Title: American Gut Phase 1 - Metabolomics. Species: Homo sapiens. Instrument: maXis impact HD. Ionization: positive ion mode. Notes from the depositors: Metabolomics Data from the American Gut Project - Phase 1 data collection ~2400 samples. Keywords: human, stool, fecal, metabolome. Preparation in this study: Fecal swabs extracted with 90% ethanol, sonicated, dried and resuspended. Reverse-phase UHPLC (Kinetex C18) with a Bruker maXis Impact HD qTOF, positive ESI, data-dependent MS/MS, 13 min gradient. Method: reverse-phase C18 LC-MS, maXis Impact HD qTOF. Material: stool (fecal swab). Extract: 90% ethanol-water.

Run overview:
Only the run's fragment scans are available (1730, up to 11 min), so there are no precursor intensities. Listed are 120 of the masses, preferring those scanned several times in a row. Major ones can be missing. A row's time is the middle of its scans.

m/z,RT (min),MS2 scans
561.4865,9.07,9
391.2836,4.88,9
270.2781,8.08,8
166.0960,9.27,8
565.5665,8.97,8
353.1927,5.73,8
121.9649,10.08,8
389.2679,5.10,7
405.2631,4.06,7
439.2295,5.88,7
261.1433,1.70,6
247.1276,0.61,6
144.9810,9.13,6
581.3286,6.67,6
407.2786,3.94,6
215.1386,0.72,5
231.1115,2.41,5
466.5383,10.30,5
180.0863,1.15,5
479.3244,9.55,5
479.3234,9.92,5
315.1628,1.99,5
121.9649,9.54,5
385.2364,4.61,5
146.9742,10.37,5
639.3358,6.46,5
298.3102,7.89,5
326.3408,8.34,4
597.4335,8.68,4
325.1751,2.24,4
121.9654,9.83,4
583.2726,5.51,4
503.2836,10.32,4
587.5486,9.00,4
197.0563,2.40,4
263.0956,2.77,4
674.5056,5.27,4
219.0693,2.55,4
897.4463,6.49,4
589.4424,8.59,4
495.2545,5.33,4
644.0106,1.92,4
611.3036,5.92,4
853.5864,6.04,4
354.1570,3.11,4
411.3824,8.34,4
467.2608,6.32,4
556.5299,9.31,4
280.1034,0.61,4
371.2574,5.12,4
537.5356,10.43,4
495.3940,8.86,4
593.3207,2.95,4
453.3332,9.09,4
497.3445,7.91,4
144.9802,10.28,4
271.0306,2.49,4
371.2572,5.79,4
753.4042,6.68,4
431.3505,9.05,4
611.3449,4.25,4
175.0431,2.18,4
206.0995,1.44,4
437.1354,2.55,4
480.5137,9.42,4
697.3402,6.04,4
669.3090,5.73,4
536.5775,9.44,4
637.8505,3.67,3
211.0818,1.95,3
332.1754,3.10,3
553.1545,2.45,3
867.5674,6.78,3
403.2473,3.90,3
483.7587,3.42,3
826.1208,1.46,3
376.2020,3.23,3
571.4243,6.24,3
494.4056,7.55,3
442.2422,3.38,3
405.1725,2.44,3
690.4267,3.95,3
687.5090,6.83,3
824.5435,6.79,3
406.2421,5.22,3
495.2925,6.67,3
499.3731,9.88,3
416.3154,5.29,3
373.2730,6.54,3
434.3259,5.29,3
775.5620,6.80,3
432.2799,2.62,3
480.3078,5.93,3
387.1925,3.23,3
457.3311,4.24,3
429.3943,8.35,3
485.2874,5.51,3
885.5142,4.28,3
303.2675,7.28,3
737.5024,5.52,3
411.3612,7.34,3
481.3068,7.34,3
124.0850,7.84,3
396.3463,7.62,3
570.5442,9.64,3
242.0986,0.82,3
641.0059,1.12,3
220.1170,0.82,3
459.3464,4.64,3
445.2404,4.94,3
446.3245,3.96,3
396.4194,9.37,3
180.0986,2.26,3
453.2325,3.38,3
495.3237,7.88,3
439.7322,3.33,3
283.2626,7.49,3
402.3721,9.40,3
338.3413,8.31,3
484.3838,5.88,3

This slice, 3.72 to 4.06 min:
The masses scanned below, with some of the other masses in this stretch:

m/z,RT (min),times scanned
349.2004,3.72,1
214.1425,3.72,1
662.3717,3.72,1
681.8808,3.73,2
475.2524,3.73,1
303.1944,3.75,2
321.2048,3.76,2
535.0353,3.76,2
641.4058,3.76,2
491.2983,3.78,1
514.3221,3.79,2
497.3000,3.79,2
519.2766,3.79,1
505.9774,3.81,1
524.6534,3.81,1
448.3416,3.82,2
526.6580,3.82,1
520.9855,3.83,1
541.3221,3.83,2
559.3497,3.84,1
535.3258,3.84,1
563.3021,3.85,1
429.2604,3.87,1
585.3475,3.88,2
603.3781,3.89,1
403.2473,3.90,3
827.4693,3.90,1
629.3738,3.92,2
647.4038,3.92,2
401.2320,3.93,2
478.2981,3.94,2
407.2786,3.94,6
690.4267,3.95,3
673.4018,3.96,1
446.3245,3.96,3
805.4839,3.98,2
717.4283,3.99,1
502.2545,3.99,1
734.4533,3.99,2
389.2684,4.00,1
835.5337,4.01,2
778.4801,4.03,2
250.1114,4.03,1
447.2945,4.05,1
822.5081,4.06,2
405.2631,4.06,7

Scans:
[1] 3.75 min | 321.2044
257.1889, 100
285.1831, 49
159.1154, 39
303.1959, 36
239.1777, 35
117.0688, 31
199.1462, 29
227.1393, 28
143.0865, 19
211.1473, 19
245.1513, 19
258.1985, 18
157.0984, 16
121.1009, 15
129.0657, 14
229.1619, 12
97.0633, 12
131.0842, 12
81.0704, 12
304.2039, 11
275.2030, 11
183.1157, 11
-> Composition C19H29O4+; not identified further. Estimated probability 1.00.
Peaks: 81.0704 = C6H9+ | 97.0633 = C6H9O+ | 117.0688 = C9H9+ | 121.1009 = C9H13+ | 131.0842 = C10H11+ (C9H18O4 lost) | 159.1154 = C12H15+ (C7H14O4 lost) | 199.1462 = C15H19+ (C4H10O4 lost) | 211.1473 = C16H19+ | 239.1777 = C18H23+ | 245.1513 = C16H21O2+ (C3H8O2 lost) | 257.1889 = C18H25O+ (CH2O2 + H2O lost) | 285.1831 = C19H25O2+ (2 H2O lost)

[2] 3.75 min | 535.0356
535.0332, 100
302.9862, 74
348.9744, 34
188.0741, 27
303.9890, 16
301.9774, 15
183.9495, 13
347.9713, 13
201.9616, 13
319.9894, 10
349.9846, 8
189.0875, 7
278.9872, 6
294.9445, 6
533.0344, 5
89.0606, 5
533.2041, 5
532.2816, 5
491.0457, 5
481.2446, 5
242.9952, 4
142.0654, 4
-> Candidate ion formulas, none certain: C14H21N2O16P2+ 0.09. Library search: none.

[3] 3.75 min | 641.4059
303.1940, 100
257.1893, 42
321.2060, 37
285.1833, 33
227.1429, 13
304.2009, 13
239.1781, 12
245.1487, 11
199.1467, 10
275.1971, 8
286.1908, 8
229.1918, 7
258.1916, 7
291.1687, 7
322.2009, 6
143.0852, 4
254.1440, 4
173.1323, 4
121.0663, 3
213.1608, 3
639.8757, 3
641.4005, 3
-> Composition C38H57O8+; not identified further. Estimated probability 0.99.
Peaks: 199.1467 = C15H19+ | 227.1429 = C16H19O+ | 239.1781 = C18H23+ | 257.1893 = C18H25O+ | 275.1971 = C18H27O2+ | 285.1833 = C19H25O2+ | 303.1940 = C19H27O3+ | 304.2009 = C19H28O3+• | 321.2060 = C19H29O4+ | 641.4005 = C38H57O8+ precursor

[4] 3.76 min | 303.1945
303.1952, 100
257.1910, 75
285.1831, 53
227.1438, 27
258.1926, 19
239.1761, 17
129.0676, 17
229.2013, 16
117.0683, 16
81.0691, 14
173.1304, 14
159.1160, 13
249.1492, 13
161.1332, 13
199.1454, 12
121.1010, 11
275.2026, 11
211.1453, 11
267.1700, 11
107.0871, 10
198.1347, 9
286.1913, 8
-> Composition C19H27O3+; not identified further. A better scan would help confirm this.

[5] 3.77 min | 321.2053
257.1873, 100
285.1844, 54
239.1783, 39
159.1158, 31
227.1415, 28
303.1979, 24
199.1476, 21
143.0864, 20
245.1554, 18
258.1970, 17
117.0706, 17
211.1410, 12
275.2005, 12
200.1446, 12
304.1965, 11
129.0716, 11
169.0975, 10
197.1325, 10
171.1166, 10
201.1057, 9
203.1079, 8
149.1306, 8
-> Likely formula C19H28O4 ([M+H]+, ion C19H29O4+). Estimated probability 0.89.
Peaks: 149.1306 = C11H17+ (C8H12O4 lost) | 159.1158 = C12H15+ (C7H14O4 lost) | 171.1166 = C13H15+ (C6H14O4 lost) | 199.1476 = C15H19+ (C4H10O4 lost) | 227.1415 = C16H19O+ | 239.1783 = C18H23+ | 257.1873 = C18H25O+ (CH2O2 + H2O lost) | 258.1970 = C18H26O+• | 275.2005 = C18H27O2+ (CH2O2 lost) | 285.1844 = C19H25O2+ (2 H2O lost)

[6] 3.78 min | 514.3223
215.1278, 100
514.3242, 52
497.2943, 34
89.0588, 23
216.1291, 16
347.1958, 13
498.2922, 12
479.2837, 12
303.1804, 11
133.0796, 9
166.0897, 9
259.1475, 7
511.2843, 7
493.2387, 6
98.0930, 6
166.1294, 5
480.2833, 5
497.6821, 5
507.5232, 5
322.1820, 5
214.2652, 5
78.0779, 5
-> Mass differences fit NH3 to 497.2943, H2O + NH3 to 479.2837. Small ions: 89.0588 C4H9O2+. Candidate ion formulas, none certain: C27H45N3NaO5+ 0.13. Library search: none.

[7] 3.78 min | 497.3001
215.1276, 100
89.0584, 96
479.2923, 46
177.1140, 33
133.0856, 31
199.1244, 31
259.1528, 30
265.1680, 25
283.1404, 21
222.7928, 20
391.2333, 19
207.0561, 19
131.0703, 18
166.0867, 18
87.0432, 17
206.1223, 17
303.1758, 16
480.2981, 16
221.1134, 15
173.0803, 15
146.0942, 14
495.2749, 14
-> Small ions: 133.0856 C6H13O3+, 131.0703 C6H11O3+, 89.0584 C4H9O2+, 87.0432 C4H7O2+. No confident formula. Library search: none.

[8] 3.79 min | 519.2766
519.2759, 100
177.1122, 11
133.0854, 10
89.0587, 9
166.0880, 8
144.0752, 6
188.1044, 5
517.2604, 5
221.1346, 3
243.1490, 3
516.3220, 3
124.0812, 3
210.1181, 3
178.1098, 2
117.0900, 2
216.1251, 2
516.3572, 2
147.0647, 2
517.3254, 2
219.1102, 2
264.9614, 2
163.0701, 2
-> Tentative composition C25H43O11+. A better scan would help confirm this.

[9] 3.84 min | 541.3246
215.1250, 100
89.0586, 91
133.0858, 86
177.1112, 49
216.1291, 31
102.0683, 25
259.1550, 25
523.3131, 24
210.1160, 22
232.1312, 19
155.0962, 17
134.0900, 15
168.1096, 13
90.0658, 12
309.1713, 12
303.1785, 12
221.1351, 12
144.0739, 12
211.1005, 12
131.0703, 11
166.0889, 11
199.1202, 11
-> Likely formula C25H48O12 ([M+H]+, ion C25H49O12+). A better scan would help confirm this. Estimated probability 0.71.
Peaks: 89.0586 = C4H9O2+ | 131.0703 = C6H11O3+ | 133.0858 = C6H13O3+ | 177.1112 = C8H17O4+ | 215.1250 = C11H19O4+ | 303.1785 = C15H27O6+
Structure candidates for C25H48O12 [M+H]+, most likely first: O=C(O)CCCCCCCC(=O)OCCOCCOCCOCCOCCOCCOCCOCCO (in silico), p=0.12 | not listed, p=0.88

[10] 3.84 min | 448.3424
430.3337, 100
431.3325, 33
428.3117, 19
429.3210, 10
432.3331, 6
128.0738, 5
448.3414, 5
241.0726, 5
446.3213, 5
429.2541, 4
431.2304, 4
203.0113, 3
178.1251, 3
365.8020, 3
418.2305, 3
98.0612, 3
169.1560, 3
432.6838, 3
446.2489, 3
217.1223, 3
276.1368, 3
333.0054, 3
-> Tentative composition C27H46NO4+. A better scan would help confirm this.

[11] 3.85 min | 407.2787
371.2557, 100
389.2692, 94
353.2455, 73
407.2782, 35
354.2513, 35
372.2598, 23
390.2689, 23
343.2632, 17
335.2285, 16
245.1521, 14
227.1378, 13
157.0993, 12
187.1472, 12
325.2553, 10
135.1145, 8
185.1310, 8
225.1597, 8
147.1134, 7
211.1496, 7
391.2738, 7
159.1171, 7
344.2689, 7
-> [M+H]+ of C24H38O5; best candidate, uncertain: 3-alpha-7-beta-12-keto, CC(CCC(=O)O)C1CCC2C3C(O)CC4CC(O)CCC4(C)C3CC(=O)C12C. A better scan would help confirm this. Estimated probability 0.54.
Peaks: 157.0993 = C12H13+ | 185.1310 = C14H17+ | 187.1472 = C14H19+ | 245.1521 = C16H21O2+ (C8H18O3 lost) | 343.2632 = C23H35O2+ (CH2O2 + H2O lost) | 353.2455 = C24H33O2+ (3 H2O lost) | 371.2557 = C24H35O3+ (2 H2O lost) | 407.2782 = C24H39O5+ precursor
Structure candidates for C24H38O5 [M+H]+, most likely first: 3-alpha-7-beta-12-keto, CC(CCC(=O)O)C1CCC2C3C(O)CC4CC(O)CCC4(C)C3CC(=O)C12C, p=0.54 | 3alpha,12beta-Dihydroxy-11-oxo-5beta-cholan-24-oic Acid, CC(CCC(=O)O)C1CCC2C3CCC4CC(O)CCC4(C)C3C(=O)C(O)C12C, p=0.04 | CC(CCC(=O)O)C1CC(=O)C2C3CCC4CC(O)CCC4(C)C3CC(O)C12C, p=0.04 | not listed, p=0.38

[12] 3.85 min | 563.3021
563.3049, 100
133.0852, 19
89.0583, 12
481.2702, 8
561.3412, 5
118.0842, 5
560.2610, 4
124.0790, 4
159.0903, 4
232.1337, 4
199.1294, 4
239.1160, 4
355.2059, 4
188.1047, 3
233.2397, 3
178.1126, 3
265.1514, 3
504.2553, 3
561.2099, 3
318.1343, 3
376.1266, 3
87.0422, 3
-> Comes out with scan 9, and the two masses fit one molecule, C25H48O12, as [M+H]+ there and [M+Na]+ here. From this scan alone: Small ions: 159.0903 C10H11N2+, 89.0583 C4H9O2+. No confident formula. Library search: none.

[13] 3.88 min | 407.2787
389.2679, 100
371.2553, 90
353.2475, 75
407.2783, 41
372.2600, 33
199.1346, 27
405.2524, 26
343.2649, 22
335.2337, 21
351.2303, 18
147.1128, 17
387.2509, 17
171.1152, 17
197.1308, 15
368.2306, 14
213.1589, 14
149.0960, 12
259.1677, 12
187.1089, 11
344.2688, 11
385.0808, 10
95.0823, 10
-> Likely formula C24H38O5 ([M+H]+, ion C24H39O5+). Estimated probability 1.00.
Peaks: 149.0960 = C10H13O+ | 171.1152 = C13H15+ | 197.1308 = C15H17+ | 259.1677 = C17H23O2+ (C7H16O3 lost) | 335.2337 = C24H31O+ | 353.2475 = C24H33O2+ (3 H2O lost) | 371.2553 = C24H35O3+ (2 H2O lost) | 389.2679 = C24H37O4+ (H2O lost) | 407.2783 = C24H39O5+ precursor
Structure candidates for C24H38O5 [M+H]+, most likely first: 3-alpha-7-beta-12-keto, CC(CCC(=O)O)C1CCC2C3C(O)CC4CC(O)CCC4(C)C3CC(=O)C12C, p=0.14 | 3alpha,12beta-Dihydroxy-11-oxo-5beta-cholan-24-oic Acid, CC(CCC(=O)O)C1CCC2C3CCC4CC(O)CCC4(C)C3C(=O)C(O)C12C, p=0.10 | CC(CCC(=O)O)C1CCC2C3C(O)CC4CC(O)CCC4(C)C3C(=O)CC12C, p=0.07 | 3alpha,9alpha-Dihydroxy-11-oxo-5beta-cholan-24-oic Acid, CC(CCC(=O)O)C1CCC2C3CCC4CC(O)CCC4(C)C3(O)C(=O)CC12C, p=0.07 | CC(CCC(=O)O)C1CCC2C3C(=O)C(O)C4CC(O)CCC4(C)C3CCC12C, p=0.07 | not listed, p=0.55

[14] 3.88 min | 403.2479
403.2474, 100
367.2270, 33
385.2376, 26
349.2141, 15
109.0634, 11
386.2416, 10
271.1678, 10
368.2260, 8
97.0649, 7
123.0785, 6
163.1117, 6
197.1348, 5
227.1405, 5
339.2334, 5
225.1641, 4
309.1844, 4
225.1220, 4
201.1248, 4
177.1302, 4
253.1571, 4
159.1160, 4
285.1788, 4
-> Likely formula C24H34O5 ([M+H]+, ion C24H35O5+). Estimated probability 0.93.
Peaks: 97.0649 = C6H9O+ | 109.0634 = C7H9O+ | 123.0785 = C8H11O+ | 159.1160 = C12H15+ | 163.1117 = C11H15O+ | 201.1248 = C14H17O+ | 227.1405 = C16H19O+ (C8H16O4 lost) | 253.1571 = C18H21O+ (C6H14O4 lost) | 271.1678 = C18H23O2+ (C6H12O3 lost) | 309.1844 = C21H25O2+ | 349.2141 = C24H29O2+ (3 H2O lost) | 367.2270 = C24H31O3+ (2 H2O lost) | 385.2376 = C24H33O4+ (H2O lost) | 403.2474 = C24H35O5+ precursor

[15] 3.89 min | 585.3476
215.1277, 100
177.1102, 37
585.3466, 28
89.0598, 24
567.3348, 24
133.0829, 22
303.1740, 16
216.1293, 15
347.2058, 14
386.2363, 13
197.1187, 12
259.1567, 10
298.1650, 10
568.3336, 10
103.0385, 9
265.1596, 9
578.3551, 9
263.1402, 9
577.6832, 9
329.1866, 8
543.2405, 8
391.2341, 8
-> Likely formula C27H52O13 ([M+H]+, ion C27H53O13+). Estimated probability 0.87.
Peaks: 89.0598 = C4H9O2+ | 103.0385 = C4H7O3+ | 177.1102 = C8H17O4+ | 215.1277 = C11H19O4+ | 263.1402 = C19H19O+ | 303.1740 = C22H23O+ | 347.2058 = C17H31O7+ | 567.3348 = C27H51O12+ (H2O lost) | 585.3466 = C27H53O13+ precursor
Structure candidates for C27H52O13 [M+H]+, most likely first: O=C(O)CCCCCCCC(=O)OCCOCCOCCOCCOCCOCCOCCOCCOCCO (in silico), p=0.17 | O=C(CCCCCCCC(=O)OCCOCCOCCOCCOCCO)OCCOCCOCCOCCO (in silico), p=0.04 | not listed, p=0.79

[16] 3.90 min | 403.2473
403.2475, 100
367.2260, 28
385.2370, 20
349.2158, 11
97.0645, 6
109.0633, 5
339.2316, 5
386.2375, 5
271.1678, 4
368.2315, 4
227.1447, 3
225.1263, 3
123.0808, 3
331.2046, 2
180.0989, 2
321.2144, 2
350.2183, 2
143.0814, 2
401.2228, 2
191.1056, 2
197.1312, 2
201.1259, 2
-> Composition C24H35O5+; not identified further. Estimated probability 1.00.
Peaks: 97.0645 = C6H9O+ | 109.0633 = C7H9O+ | 123.0808 = C8H11O+ | 191.1056 = C12H15O2+ | 197.1312 = C15H17+ | 201.1259 = C14H17O+ | 225.1263 = C16H17O+ (C8H18O4 lost) | 271.1678 = C18H23O2+ (C6H12O3 lost) | 331.2046 = C24H27O+ | 339.2316 = C23H31O2+ (CH2O2 + H2O lost) | 349.2158 = C24H29O2+ (3 H2O lost) | 367.2260 = C24H31O3+ (2 H2O lost) | 385.2370 = C24H33O4+ (H2O lost) | 403.2475 = C24H35O5+ precursor

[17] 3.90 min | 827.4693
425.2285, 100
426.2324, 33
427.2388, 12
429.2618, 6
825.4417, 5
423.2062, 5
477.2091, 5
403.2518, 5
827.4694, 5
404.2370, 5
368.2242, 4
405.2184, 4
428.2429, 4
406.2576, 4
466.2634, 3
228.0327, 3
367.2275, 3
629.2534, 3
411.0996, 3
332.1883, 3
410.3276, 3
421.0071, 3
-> Elutes with scan 14, and together they fit one molecule, C24H34O5, as [M+H]+ there and [2M+Na]+ here. The ion is then C48H68NaO10+.
Peaks: 429.2618 = C26H37O5+ | 827.4694 = C48H68NaO10+ precursor

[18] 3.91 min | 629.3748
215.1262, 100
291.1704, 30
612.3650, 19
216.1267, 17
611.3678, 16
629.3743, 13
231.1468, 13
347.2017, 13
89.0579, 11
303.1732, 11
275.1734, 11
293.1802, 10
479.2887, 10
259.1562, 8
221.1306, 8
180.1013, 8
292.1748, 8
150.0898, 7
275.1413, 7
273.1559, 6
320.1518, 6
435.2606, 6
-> Likely formula C29H56O14 ([M+H]+, ion C29H57O14+). A better scan would help confirm this. Estimated probability 0.75.
Peaks: 215.1262 = C11H19O4+ | 221.1306 = C17H17+ | 275.1413 = C20H19O+ | 303.1732 = C22H23O+ | 347.2017 = C17H31O7+ | 629.3743 = C29H57O14+ precursor
Structure candidates for C29H56O14 [M+H]+, most likely first: C#CCOCCOCCOCCOCCOCCOCCOCCOCCOCCOCCOCCOCCOCCO, p=0.35 | not listed, p=0.65

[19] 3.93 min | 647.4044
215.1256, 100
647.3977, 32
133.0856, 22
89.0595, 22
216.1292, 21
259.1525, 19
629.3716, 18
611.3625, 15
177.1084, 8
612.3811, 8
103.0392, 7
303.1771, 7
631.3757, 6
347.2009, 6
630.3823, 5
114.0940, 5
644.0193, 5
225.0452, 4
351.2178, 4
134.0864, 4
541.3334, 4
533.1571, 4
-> Small ions: 133.0856 C6H13O3+, 103.0392 C4H7O3+, 89.0595 C4H9O2+. No confident formula. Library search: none.

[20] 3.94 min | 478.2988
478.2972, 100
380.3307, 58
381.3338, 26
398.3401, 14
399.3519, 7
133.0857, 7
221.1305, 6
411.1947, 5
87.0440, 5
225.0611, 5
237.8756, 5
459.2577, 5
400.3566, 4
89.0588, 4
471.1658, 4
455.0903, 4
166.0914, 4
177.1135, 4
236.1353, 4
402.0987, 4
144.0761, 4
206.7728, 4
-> Tentative composition C27H44NO4S+. A better scan would help confirm this. Estimated probability 0.79.
Peaks: 87.0440 = C4H7O2+ | 221.1305 = C17H17+ | 380.3307 = C27H42N+ (H2O4S lost) | 398.3401 = C27H44NO+ (SO3 lost) | 478.2972 = C27H44NO4S+ precursor

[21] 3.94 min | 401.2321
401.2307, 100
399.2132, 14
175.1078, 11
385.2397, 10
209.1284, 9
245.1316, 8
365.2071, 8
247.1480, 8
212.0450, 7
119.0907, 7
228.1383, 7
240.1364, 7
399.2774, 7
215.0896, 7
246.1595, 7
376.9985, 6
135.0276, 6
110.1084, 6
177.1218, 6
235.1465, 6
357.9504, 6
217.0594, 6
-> Composition C24H33O5+; not identified further. A better scan would help confirm this.

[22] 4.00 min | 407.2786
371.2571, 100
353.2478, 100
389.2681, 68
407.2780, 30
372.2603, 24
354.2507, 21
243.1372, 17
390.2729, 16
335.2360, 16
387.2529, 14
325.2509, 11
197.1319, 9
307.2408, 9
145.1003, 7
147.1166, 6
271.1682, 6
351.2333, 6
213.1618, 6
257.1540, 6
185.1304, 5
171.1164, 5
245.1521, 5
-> [M+H]+ of C24H38O5; best candidate, uncertain: 3-alpha-7-beta-12-keto, CC(CCC(=O)O)C1CCC2C3C(O)CC4CC(O)CCC4(C)C3CC(=O)C12C. Estimated probability 0.57.
Peaks: 145.1003 = C11H13+ | 147.1166 = C11H15+ | 171.1164 = C13H15+ | 185.1304 = C14H17+ | 197.1319 = C15H17+ | 213.1618 = C16H21+ (C8H18O5 lost) | 245.1521 = C16H21O2+ (C8H18O3 lost) | 307.2408 = C23H31+ | 325.2509 = C23H33O+ | 335.2360 = C24H31O+ | 353.2478 = C24H33O2+ (3 H2O lost) | 371.2571 = C24H35O3+ (2 H2O lost) | 389.2681 = C24H37O4+ (H2O lost) | 407.2780 = C24H39O5+ precursor
Structure candidates for C24H38O5 [M+H]+, most likely first: 3-alpha-7-beta-12-keto, CC(CCC(=O)O)C1CCC2C3C(O)CC4CC(O)CCC4(C)C3CC(=O)C12C, p=0.57 | 3alpha,12beta-Dihydroxy-11-oxo-5beta-cholan-24-oic Acid, CC(CCC(=O)O)C1CCC2C3CCC4CC(O)CCC4(C)C3C(=O)C(O)C12C, p=0.05 | CC(CCC(=O)O)C1CC(=O)C2C3CCC4CC(O)CCC4(C)C3CC(O)C12C, p=0.04 | not listed, p=0.34

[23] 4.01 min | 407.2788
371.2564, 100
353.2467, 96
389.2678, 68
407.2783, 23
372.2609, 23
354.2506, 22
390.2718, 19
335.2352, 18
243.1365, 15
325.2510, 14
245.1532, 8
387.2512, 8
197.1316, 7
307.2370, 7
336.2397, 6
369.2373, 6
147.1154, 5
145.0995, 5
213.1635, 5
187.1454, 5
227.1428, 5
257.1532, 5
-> [M+H]+ of C24H38O5; best candidate, uncertain: 3-alpha-7-beta-12-keto, CC(CCC(=O)O)C1CCC2C3C(O)CC4CC(O)CCC4(C)C3CC(=O)C12C. Estimated probability 0.57.
Peaks: 145.0995 = C11H13+ | 147.1154 = C11H15+ | 197.1316 = C15H17+ | 213.1635 = C16H21+ (C8H18O5 lost) | 245.1532 = C16H21O2+ (C8H18O3 lost) | 325.2510 = C23H33O+ | 335.2352 = C24H31O+ | 353.2467 = C24H33O2+ (3 H2O lost) | 371.2564 = C24H35O3+ (2 H2O lost) | 389.2678 = C24H37O4+ (H2O lost) | 407.2783 = C24H39O5+ precursor
Structure candidates for C24H38O5 [M+H]+, most likely first: 3-alpha-7-beta-12-keto, CC(CCC(=O)O)C1CCC2C3C(O)CC4CC(O)CCC4(C)C3CC(=O)C12C, p=0.57 | 3alpha,12beta-Dihydroxy-11-oxo-5beta-cholan-24-oic Acid, CC(CCC(=O)O)C1CCC2C3CCC4CC(O)CCC4(C)C3C(=O)C(O)C12C, p=0.05 | CC(CCC(=O)O)C1CC(=O)C2C3CCC4CC(O)CCC4(C)C3CC(O)C12C, p=0.04 | not listed, p=0.34

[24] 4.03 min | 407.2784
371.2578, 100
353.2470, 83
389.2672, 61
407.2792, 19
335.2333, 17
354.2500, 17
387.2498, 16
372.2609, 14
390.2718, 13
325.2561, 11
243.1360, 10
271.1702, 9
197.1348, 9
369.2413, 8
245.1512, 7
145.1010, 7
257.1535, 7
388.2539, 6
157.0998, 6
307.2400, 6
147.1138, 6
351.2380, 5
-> [M+H]+ of C24H38O5; best candidate, uncertain: 3-alpha-7-beta-12-keto, CC(CCC(=O)O)C1CCC2C3C(O)CC4CC(O)CCC4(C)C3CC(=O)C12C. Estimated probability 0.56. Class: Steroids and steroid derivatives.
Peaks: 145.1010 = C11H13+ | 157.0998 = C12H13+ | 245.1512 = C16H21O2+ (C8H18O3 lost) | 307.2400 = C23H31+ | 335.2333 = C24H31O+ | 353.2470 = C24H33O2+ (3 H2O lost) | 371.2578 = C24H35O3+ (2 H2O lost) | 389.2672 = C24H37O4+ (H2O lost) | 407.2792 = C24H39O5+ precursor
Structure candidates for C24H38O5 [M+H]+, most likely first: 3-alpha-7-beta-12-keto, CC(CCC(=O)O)C1CCC2C3C(O)CC4CC(O)CCC4(C)C3CC(=O)C12C, p=0.56 | 3alpha,12beta-Dihydroxy-11-oxo-5beta-cholan-24-oic Acid, CC(CCC(=O)O)C1CCC2C3CCC4CC(O)CCC4(C)C3C(=O)C(O)C12C, p=0.05 | CC(CCC(=O)O)C1CC(=O)C2C3CCC4CC(O)CCC4(C)C3CC(O)C12C, p=0.04 | not listed, p=0.35

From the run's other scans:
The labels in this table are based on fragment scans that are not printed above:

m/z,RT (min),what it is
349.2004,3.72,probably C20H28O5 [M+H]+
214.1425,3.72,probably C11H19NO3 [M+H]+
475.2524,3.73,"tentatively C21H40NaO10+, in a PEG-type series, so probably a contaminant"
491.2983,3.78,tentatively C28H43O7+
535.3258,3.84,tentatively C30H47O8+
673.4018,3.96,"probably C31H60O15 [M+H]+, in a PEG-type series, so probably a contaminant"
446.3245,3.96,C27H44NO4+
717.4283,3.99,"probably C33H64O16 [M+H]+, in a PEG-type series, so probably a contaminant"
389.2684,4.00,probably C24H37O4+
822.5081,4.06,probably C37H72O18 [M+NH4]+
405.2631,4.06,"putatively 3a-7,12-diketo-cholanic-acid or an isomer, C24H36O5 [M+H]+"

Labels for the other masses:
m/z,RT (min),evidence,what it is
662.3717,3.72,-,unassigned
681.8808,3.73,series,"probably a PEG-type polymer or detergent, one of a series 44.026 Da apart in neutral mass"
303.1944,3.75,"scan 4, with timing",probably [M+H-H2O]+ of the molecule that gives 321.2048 (C19H28O4)
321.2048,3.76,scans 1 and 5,probably C19H28O4 [M+H]+
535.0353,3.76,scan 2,unassigned
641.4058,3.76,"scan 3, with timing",probably [2M+H]+ of the molecule that gives 321.2048 (C19H28O4)
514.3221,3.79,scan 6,unassigned
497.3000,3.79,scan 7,unassigned
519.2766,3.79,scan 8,"tentatively C25H43O11+, in a PEG-type series, so probably a contaminant"
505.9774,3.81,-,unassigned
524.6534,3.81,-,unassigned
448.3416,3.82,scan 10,tentatively C27H46NO4+
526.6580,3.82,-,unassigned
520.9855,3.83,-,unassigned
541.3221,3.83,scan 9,"probably C25H48O12 [M+H]+, in a PEG-type series, so probably a contaminant"
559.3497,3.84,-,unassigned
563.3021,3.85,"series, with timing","probably [M+Na]+ of the molecule that gives 541.3221 (C25H48O12), in a PEG-type series, so probably a contaminant"
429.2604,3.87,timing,probably [M+Na]+ of the molecule that gives 407.2786 (tentatively 3-alpha-7-beta-12-keto)
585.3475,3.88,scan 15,"probably C27H52O13 [M+H]+, in a PEG-type series, so probably a contaminant"
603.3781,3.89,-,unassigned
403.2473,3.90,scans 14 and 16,probably C24H34O5 [M+H]+
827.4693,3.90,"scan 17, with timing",probably [2M+Na]+ of the molecule that gives 403.2473 (C24H34O5)
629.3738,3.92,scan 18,"probably C29H56O14 [M+H]+, in a PEG-type series, so probably a contaminant"
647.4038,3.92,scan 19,unassigned
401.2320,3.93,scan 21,probably C24H33O5+
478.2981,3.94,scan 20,tentatively C27H44NO4S+
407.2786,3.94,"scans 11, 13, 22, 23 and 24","tentatively 3-alpha-7-beta-12-keto, C24H38O5 [M+H]+"
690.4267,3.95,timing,"probably [M+NH4]+ of the molecule that gives 673.4018 (C31H60O15), in a PEG-type series, so probably a contaminant"
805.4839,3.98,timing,probably [2M+H]+ of the molecule that gives 403.2473 (C24H34O5)
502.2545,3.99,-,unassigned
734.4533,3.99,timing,"probably [M+NH4]+ of the molecule that gives 717.4283 (C33H64O16), in a PEG-type series, so probably a contaminant"
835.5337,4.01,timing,probably [2M+Na]+ of the molecule that gives 407.2786 (tentatively 3-alpha-7-beta-12-keto)
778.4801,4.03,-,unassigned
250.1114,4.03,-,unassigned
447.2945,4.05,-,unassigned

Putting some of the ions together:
- At 3.76 min, 3 masses probably come from one molecule, C19H28O4: 321.2048 [M+H]+, 303.1944 [M+H-H2O]+ and 641.4058 [2M+H]+.
- At 3.83 min, 2 masses probably come from one molecule, C25H48O12, in a PEG-type series, so probably a contaminant: 541.3221 [M+H]+ and 563.3021 [M+Na]+.
- At 3.90 min, 3 masses probably come from one molecule, C24H34O5: 403.2473 [M+H]+, 805.4839 [2M+H]+ and 827.4693 [2M+Na]+.
- At 3.94 min, 3 masses probably come from one molecule, tentatively 3-alpha-7-beta-12-keto (C24H38O5): 407.2786 [M+H]+, 429.2604 [M+Na]+ and 835.5337 [2M+Na]+.
- At 3.96 min, 2 masses probably come from one molecule, C31H60O15, in a PEG-type series, so probably a contaminant: 673.4018 [M+H]+ and 690.4267 [M+NH4]+.
- At 3.99 min, 2 masses probably come from one molecule, C33H64O16, in a PEG-type series, so probably a contaminant: 717.4283 [M+H]+ and 734.4533 [M+NH4]+.